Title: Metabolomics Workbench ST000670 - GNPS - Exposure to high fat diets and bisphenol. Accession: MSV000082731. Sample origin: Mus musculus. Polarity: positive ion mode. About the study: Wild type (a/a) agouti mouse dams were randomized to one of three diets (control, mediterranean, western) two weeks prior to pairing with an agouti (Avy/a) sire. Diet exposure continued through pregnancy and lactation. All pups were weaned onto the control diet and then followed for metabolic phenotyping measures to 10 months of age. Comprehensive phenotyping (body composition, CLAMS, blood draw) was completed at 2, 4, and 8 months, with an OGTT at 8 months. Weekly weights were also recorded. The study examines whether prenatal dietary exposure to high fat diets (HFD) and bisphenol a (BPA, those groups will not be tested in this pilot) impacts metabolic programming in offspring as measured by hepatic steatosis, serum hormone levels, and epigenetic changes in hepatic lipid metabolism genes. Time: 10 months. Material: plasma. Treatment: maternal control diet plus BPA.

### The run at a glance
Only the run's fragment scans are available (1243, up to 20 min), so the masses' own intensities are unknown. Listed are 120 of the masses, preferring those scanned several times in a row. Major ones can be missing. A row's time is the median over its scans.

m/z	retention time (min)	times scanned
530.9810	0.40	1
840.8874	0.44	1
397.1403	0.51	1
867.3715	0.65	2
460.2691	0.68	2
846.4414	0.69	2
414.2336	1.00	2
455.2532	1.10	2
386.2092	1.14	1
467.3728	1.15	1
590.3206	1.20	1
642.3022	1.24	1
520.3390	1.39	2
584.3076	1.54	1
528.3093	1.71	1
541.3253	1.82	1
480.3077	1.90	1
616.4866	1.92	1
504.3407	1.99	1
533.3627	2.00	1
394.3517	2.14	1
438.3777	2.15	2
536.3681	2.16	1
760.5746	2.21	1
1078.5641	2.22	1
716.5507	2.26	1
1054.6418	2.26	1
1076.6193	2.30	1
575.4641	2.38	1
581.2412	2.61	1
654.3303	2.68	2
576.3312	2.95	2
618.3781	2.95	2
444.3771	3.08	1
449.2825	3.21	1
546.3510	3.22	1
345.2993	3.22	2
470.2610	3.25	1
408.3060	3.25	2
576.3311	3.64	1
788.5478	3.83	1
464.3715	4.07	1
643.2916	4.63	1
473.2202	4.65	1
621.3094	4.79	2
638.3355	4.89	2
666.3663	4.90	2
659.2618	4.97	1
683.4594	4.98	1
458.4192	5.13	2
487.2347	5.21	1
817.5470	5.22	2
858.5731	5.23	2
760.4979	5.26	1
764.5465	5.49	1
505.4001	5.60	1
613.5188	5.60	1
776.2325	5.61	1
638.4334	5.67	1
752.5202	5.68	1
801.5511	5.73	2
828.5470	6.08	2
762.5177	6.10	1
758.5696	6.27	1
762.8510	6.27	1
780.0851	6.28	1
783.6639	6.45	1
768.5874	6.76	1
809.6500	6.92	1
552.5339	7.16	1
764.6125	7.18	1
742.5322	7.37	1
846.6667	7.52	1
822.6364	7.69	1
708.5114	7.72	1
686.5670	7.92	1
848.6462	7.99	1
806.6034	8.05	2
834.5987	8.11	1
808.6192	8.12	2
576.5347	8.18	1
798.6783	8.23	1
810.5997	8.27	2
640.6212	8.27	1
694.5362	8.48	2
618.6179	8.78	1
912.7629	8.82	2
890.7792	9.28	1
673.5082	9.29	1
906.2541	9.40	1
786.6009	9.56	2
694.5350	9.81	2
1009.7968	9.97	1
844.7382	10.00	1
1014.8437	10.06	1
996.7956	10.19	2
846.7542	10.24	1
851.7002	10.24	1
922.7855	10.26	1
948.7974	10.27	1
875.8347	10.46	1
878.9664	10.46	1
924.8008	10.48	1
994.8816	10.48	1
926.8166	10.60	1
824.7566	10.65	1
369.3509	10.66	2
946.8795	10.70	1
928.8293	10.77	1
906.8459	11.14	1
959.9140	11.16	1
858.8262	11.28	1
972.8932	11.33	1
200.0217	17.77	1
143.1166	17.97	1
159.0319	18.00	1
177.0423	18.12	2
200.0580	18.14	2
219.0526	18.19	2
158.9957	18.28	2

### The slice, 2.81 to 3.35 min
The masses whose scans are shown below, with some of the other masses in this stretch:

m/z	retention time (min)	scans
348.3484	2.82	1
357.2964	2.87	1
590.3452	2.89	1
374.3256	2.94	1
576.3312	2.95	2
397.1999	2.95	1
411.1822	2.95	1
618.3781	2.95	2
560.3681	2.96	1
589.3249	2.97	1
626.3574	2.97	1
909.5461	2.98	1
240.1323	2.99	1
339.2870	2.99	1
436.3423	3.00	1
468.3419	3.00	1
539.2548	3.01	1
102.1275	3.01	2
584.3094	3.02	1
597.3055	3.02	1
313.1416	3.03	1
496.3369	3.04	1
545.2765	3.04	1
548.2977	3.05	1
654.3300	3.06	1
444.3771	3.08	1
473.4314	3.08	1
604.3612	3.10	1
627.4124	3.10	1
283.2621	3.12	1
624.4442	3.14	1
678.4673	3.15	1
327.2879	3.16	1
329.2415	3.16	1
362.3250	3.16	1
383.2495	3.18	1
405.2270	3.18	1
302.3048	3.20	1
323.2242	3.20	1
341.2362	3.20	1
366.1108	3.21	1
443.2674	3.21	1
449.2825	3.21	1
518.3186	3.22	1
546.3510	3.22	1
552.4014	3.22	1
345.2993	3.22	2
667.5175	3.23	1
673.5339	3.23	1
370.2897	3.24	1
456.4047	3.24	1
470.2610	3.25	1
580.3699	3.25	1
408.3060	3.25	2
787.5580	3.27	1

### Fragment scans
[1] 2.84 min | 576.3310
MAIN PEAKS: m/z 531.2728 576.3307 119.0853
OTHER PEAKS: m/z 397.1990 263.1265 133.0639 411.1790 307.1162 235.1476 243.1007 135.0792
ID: Precursor loses C2H7N to 531.2728. Fragments with one fitting formula: 119.0853 C9H11+. Formula candidates: C35H46NO6+ 0.23. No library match.

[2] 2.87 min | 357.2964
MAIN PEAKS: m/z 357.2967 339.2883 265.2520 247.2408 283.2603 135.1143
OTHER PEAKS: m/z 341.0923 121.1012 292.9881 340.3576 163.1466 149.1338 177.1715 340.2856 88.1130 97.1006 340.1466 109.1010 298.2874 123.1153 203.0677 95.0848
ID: [M+H]+ of MG 18:1, C21H40O4. (p = 0.93).
Fragment ions:
357.2967 precursor
339.2883 C21H39O3+ (H2O lost)
265.2520 C18H33O+ (C3H8O3 lost)
247.2408 C18H31+
163.1466 C12H19+
121.1012 C9H13+
109.1010 C8H13+
97.1006 C7H13+
95.0848 C7H11+

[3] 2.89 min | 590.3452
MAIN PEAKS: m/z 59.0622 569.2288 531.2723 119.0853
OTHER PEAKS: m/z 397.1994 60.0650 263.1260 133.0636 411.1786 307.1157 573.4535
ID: Precursor loses C3H9N to 531.2723. Fragments with one fitting formula: 119.0853 C9H11+. No formula scored well. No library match.

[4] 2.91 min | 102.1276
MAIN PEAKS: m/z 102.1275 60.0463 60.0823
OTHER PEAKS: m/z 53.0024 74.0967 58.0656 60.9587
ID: Best ion formula, uncertain: C6H16N+.

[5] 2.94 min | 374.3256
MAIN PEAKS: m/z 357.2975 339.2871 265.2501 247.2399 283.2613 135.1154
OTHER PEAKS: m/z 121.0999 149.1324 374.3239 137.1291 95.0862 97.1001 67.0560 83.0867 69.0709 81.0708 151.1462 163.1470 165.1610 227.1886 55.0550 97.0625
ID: Elutes with scan 2, and the two masses fit one molecule, C21H40O4, as [M+H]+ there and [M+NH4]+ here. That would make the ion C21H44NO4+.
Fragment ions:
374.3239 precursor
357.2975 C21H41O4+ (NH3 lost)
339.2871 C21H39O3+ (H2O + NH3 lost)
283.2613 C18H35O2+ (C3H9NO2 lost)
265.2501 C18H33O+
247.2399 C18H31+
163.1470 C12H19+
149.1324 C11H17+
135.1154 C10H15+
121.0999 C9H13+
97.1001 C7H13+
95.0862 C7H11+

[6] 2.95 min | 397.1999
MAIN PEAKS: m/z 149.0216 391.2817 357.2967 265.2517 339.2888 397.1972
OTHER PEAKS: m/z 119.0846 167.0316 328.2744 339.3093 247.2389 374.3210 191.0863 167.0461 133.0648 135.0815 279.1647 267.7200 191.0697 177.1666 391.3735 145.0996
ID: Best ion formula, uncertain: C24H29O5+. A better scan would help confirm this. Much of the strong signal is not assigned to this ion.

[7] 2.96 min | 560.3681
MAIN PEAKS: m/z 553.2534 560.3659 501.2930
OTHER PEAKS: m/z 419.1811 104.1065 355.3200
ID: Best ion formula, uncertain: C27H56NNaO7P+. Much of the strong signal is not assigned to this ion.

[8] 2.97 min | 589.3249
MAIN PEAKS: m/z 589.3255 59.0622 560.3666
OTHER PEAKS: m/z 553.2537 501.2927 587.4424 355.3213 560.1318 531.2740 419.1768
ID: Best ion formula, uncertain: C35H45N2O6+. This ion alone may not settle the call.

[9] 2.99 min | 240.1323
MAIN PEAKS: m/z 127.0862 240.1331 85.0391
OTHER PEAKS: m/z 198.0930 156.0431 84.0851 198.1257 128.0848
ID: Best ion formula, uncertain: C11H18N3O3+. (p = 0.59).
Fragment ions:
240.1331 precursor
127.0862 C6H11N2O+
85.0391 C3H5N2O+

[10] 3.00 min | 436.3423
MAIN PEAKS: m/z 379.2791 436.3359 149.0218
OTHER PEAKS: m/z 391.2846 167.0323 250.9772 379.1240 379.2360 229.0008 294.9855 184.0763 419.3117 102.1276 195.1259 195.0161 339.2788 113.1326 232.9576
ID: Best ion formula, uncertain: C26H46NO4+. A better scan would help confirm this. Much of the strong signal is not assigned to this ion.

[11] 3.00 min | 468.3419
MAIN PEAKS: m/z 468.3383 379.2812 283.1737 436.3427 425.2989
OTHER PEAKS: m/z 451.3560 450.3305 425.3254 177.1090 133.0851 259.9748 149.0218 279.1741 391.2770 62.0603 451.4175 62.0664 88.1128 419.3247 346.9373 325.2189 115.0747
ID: Precursor loses H2O to 450.3305. Fragments with one fitting formula: 62.0603 C2H8NO+. No formula scored well. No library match.

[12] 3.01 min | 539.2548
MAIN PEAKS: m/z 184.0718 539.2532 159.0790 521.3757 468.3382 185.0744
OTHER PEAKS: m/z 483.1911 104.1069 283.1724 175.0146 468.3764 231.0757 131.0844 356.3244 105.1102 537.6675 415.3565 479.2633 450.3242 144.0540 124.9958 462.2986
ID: Precursor loses C4H8 to 483.1911. Fragments with one fitting formula: 104.1069 C5H14NO+. No formula scored well. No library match.

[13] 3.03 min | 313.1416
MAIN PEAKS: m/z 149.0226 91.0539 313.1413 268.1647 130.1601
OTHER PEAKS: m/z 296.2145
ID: Likely Benzyl butyl phthalate, CCCCOC(=O)c1ccccc1C(=O)OCc1ccccc1 or a close isomer (C19H20O4, [M+H]+). (p = 0.71). Class: Benzene and substituted derivatives.
Fragment ions:
313.1413 precursor
149.0226 C8H5O3+
91.0539 C7H7+

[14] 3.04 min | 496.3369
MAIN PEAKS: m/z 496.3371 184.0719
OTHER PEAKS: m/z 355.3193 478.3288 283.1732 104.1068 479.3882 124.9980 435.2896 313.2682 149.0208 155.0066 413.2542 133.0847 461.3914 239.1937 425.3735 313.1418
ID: Ion formula C24H51NO7P+; adduct and structure open. (p = 1.00). Class: Glycerophospholipids.
Fragment ions:
496.3371 precursor
478.3288 C24H49NO6P+ (H2O lost)
355.3193 C22H43O3+
184.0719 C5H15NO4P+
104.1068 C5H14NO+

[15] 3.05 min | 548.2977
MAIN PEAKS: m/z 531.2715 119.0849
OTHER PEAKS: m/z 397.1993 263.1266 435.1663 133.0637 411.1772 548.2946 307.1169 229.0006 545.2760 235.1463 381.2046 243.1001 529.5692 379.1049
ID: Likely formula C33H38O6 ([M+NH4]+, ion C33H42NO6+). (p = 0.90).
Fragment ions:
548.2946 precursor
531.2715 C33H39O6+ (NH3 lost)
411.1772 C24H27O6+
397.1993 C24H29O5+
263.1266 C15H19O4+
133.0637 C9H9O+
119.0849 C9H11+

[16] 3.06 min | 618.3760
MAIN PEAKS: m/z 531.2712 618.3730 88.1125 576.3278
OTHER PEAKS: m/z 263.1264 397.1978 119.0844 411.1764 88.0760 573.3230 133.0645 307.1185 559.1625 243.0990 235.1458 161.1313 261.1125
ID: Precursor loses C3H6 to 576.3278. Fragments with one fitting formula: 88.1125 C5H14N+. Formula candidates: C31H57NO9P+ 0.28. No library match.

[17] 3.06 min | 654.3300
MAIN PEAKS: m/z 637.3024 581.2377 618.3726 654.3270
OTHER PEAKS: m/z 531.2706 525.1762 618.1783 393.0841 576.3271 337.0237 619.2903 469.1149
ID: [M+NH4]+ of C33H50O8P2; best candidate, uncertain: CC(C)(C)c1ccc(OP2(=O)OCC3(CO2)COP(=O)(Oc2ccc(C(C)(C)C)cc2C(C)(C)C)OC3)c(C(C)(C)C)c1. (p = 0.61).
Fragment ions:
654.3270 precursor
637.3024 C33H51O8P2+ (NH3 lost)
581.2377 C29H43O8P2+ (C4H11N lost)
525.1762 C25H35O8P2+
Chance of each structure for C33H50O8P2 [M+NH4]+:
CC(C)(C)c1ccc(OP2(=O)OCC3(CO2)COP(=O)(Oc2ccc(C(C)(C)C)cc2C(C)(C)C)OC3)c(C(C)(C)C)c1, p=0.61
other, p=0.39

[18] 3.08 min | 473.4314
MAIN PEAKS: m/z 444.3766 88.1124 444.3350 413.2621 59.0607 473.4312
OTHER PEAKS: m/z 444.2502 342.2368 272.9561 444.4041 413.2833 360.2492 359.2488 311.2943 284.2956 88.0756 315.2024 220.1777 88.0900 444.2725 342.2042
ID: Fragments with one fitting formula: 88.1124 C5H14N+, 88.0756 C4H10NO+, 59.0607 C2H7N2+. No formula scored well. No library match.

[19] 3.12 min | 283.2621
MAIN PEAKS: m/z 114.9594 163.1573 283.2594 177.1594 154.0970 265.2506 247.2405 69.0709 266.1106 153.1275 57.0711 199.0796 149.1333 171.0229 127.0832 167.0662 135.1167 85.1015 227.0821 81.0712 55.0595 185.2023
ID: Precursor loses H2O to 265.2506, 2 H2O to 247.2405. Fragments with one fitting formula: 153.1275 C10H17O+, 85.1015 C6H13+. No formula scored well. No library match.

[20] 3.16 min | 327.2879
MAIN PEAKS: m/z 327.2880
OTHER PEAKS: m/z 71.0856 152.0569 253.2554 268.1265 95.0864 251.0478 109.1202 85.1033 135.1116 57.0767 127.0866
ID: Best ion formula, uncertain: C20H39O3+.

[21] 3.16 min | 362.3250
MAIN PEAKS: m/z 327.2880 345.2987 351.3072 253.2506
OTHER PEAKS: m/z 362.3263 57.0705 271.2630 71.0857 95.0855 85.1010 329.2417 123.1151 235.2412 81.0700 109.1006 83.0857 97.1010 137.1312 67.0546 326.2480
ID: Probably MG 17:0, C20H40O4, as [M+NH4]+. (p = 0.82).
Fragment ions:
362.3263 precursor
345.2987 C20H41O4+ (NH3 lost)
327.2880 C20H39O3+ (H2O + NH3 lost)
271.2630 C17H35O2+ (C3H9NO2 lost)
253.2506 C17H33O+
71.0857 C5H11+
57.0705 C4H9+

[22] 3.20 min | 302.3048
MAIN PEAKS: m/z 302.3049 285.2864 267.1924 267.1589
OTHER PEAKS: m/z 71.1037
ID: Ion formula C18H40NO2+; adduct and structure open.

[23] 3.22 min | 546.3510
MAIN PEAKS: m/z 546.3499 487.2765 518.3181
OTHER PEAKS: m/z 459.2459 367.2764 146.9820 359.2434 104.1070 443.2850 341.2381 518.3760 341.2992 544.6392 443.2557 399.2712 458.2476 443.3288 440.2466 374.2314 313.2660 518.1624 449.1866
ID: Likely formula C26H54NO7P ([M+Na]+, ion C26H54NNaO7P+). (p = 0.95). Class: Glycerophospholipids.
Fragment ions:
546.3499 precursor
518.3181 C24H50NNaO7P+ (C2H4 lost)
487.2765 C23H45NaO7P+ (C3H9N lost)
459.2459 C21H41NaO7P+ (C5H13N lost)
146.9820 C2H5NaO4P+
104.1070 C5H14NO+

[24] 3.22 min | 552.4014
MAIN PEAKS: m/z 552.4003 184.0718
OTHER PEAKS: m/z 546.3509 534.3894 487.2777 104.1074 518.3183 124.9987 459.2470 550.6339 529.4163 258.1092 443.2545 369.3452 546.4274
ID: lysophosphatidylcholine; LPC 20:0; C28H58NO7P; [M+H]+. Branching and the place of the chain on the backbone are not determined.
Fragment ions:
552.4003 precursor
534.3894 C28H57NO6P+ (H2O lost)
184.0718 C5H15NO4P+
124.9987 C2H6O4P+
104.1074 C5H14NO+

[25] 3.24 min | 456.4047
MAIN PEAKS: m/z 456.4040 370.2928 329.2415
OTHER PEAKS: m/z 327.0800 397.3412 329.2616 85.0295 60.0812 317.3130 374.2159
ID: Best ion formula, uncertain: C27H54NO4+.

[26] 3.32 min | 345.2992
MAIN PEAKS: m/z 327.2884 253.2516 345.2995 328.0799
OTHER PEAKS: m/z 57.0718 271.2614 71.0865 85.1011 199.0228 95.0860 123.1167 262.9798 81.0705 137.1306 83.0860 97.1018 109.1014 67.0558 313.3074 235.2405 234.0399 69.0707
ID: Appears at about the same time as scan 21, and together they fit one molecule, C20H40O4, as [M+NH4]+ there and [M+H]+ here. Tentatively the lipid MG 17:0 (C20H40O4, [M+H]+). (p = 0.62).
Fragment ions:
345.2995 precursor
327.2884 C20H39O3+ (H2O lost)
271.2614 C17H35O2+ (C3H6O2 lost)
253.2516 C17H33O+ (C3H8O3 lost)

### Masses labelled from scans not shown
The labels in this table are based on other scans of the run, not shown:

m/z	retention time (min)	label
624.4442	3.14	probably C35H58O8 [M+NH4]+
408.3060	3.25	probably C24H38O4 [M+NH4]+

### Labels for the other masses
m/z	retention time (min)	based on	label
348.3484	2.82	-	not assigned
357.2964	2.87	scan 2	MG 18:1, C21H40O4 [M+H]+
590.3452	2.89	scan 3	not assigned
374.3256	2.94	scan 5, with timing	probably [M+NH4]+ of the molecule that gives 357.2964 (MG 18:1)
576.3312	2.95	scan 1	not assigned
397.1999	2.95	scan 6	tentatively C24H29O5+ (the spectrum may be mixed)
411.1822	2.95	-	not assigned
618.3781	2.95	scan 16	not assigned
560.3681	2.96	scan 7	tentatively C27H56NNaO7P+ (the spectrum may be mixed)
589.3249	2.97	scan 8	tentatively C35H45N2O6+
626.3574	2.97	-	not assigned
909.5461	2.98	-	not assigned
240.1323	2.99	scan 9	tentatively C11H18N3O3+
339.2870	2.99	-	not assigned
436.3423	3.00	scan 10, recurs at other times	tentatively C26H46NO4+ (the spectrum may be mixed) (perhaps background, or a peak's tail)
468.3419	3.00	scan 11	not assigned
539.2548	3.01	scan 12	not assigned
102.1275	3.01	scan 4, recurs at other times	tentatively C6H16N+ (perhaps background, or a peak's tail)
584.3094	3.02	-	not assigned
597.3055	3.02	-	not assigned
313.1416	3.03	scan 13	likely Benzyl butyl phthalate or an isomer, C19H20O4 [M+H]+, usually a lab contaminant
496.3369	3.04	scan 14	C24H51NO7P+
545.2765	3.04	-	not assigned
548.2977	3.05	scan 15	probably C33H38O6 [M+NH4]+
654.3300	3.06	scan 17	tentatively CC(C)(C)c1ccc(OP2(=O)OCC3(CO2)COP(=O)(Oc2ccc(C(C)(C)C)cc2C(C)(C)C)OC3)c(C(C)(C)C)c1, C33H50O8P2 [M+NH4]+, usually a lab contaminant
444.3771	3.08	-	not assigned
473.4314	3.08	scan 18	not assigned
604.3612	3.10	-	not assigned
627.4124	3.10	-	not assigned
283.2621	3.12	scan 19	not assigned
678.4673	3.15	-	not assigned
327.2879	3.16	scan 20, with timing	probably [M+H-H2O]+ of the molecule that gives 362.3250 (likely MG 17:0)
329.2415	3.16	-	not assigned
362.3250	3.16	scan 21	likely MG 17:0, C20H40O4 [M+NH4]+
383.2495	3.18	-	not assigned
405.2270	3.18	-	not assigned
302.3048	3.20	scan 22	probably C18H40NO2+
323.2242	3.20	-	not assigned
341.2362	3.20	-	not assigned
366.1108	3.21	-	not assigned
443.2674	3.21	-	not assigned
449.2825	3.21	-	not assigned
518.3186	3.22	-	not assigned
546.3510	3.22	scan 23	probably C26H54NO7P [M+Na]+
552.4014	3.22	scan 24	LPC 20:0, C28H58NO7P [M+H]+
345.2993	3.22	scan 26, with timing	probably [M+H]+ of the molecule that gives 362.3250 (likely MG 17:0)
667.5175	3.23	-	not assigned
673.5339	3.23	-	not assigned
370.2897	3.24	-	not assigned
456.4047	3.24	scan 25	tentatively C27H54NO4+
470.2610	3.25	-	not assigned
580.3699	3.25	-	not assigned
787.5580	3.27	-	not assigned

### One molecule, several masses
- At 2.87 min, 2 masses probably come from one molecule, MG 18:1 (C21H40O4): 357.2964 [M+H]+ and 374.3256 [M+NH4]+.
- At 3.16 min, 3 masses probably come from one molecule, likely MG 17:0 (C20H40O4): 362.3250 [M+NH4]+, 345.2993 [M+H]+ and 327.2879 [M+H-H2O]+.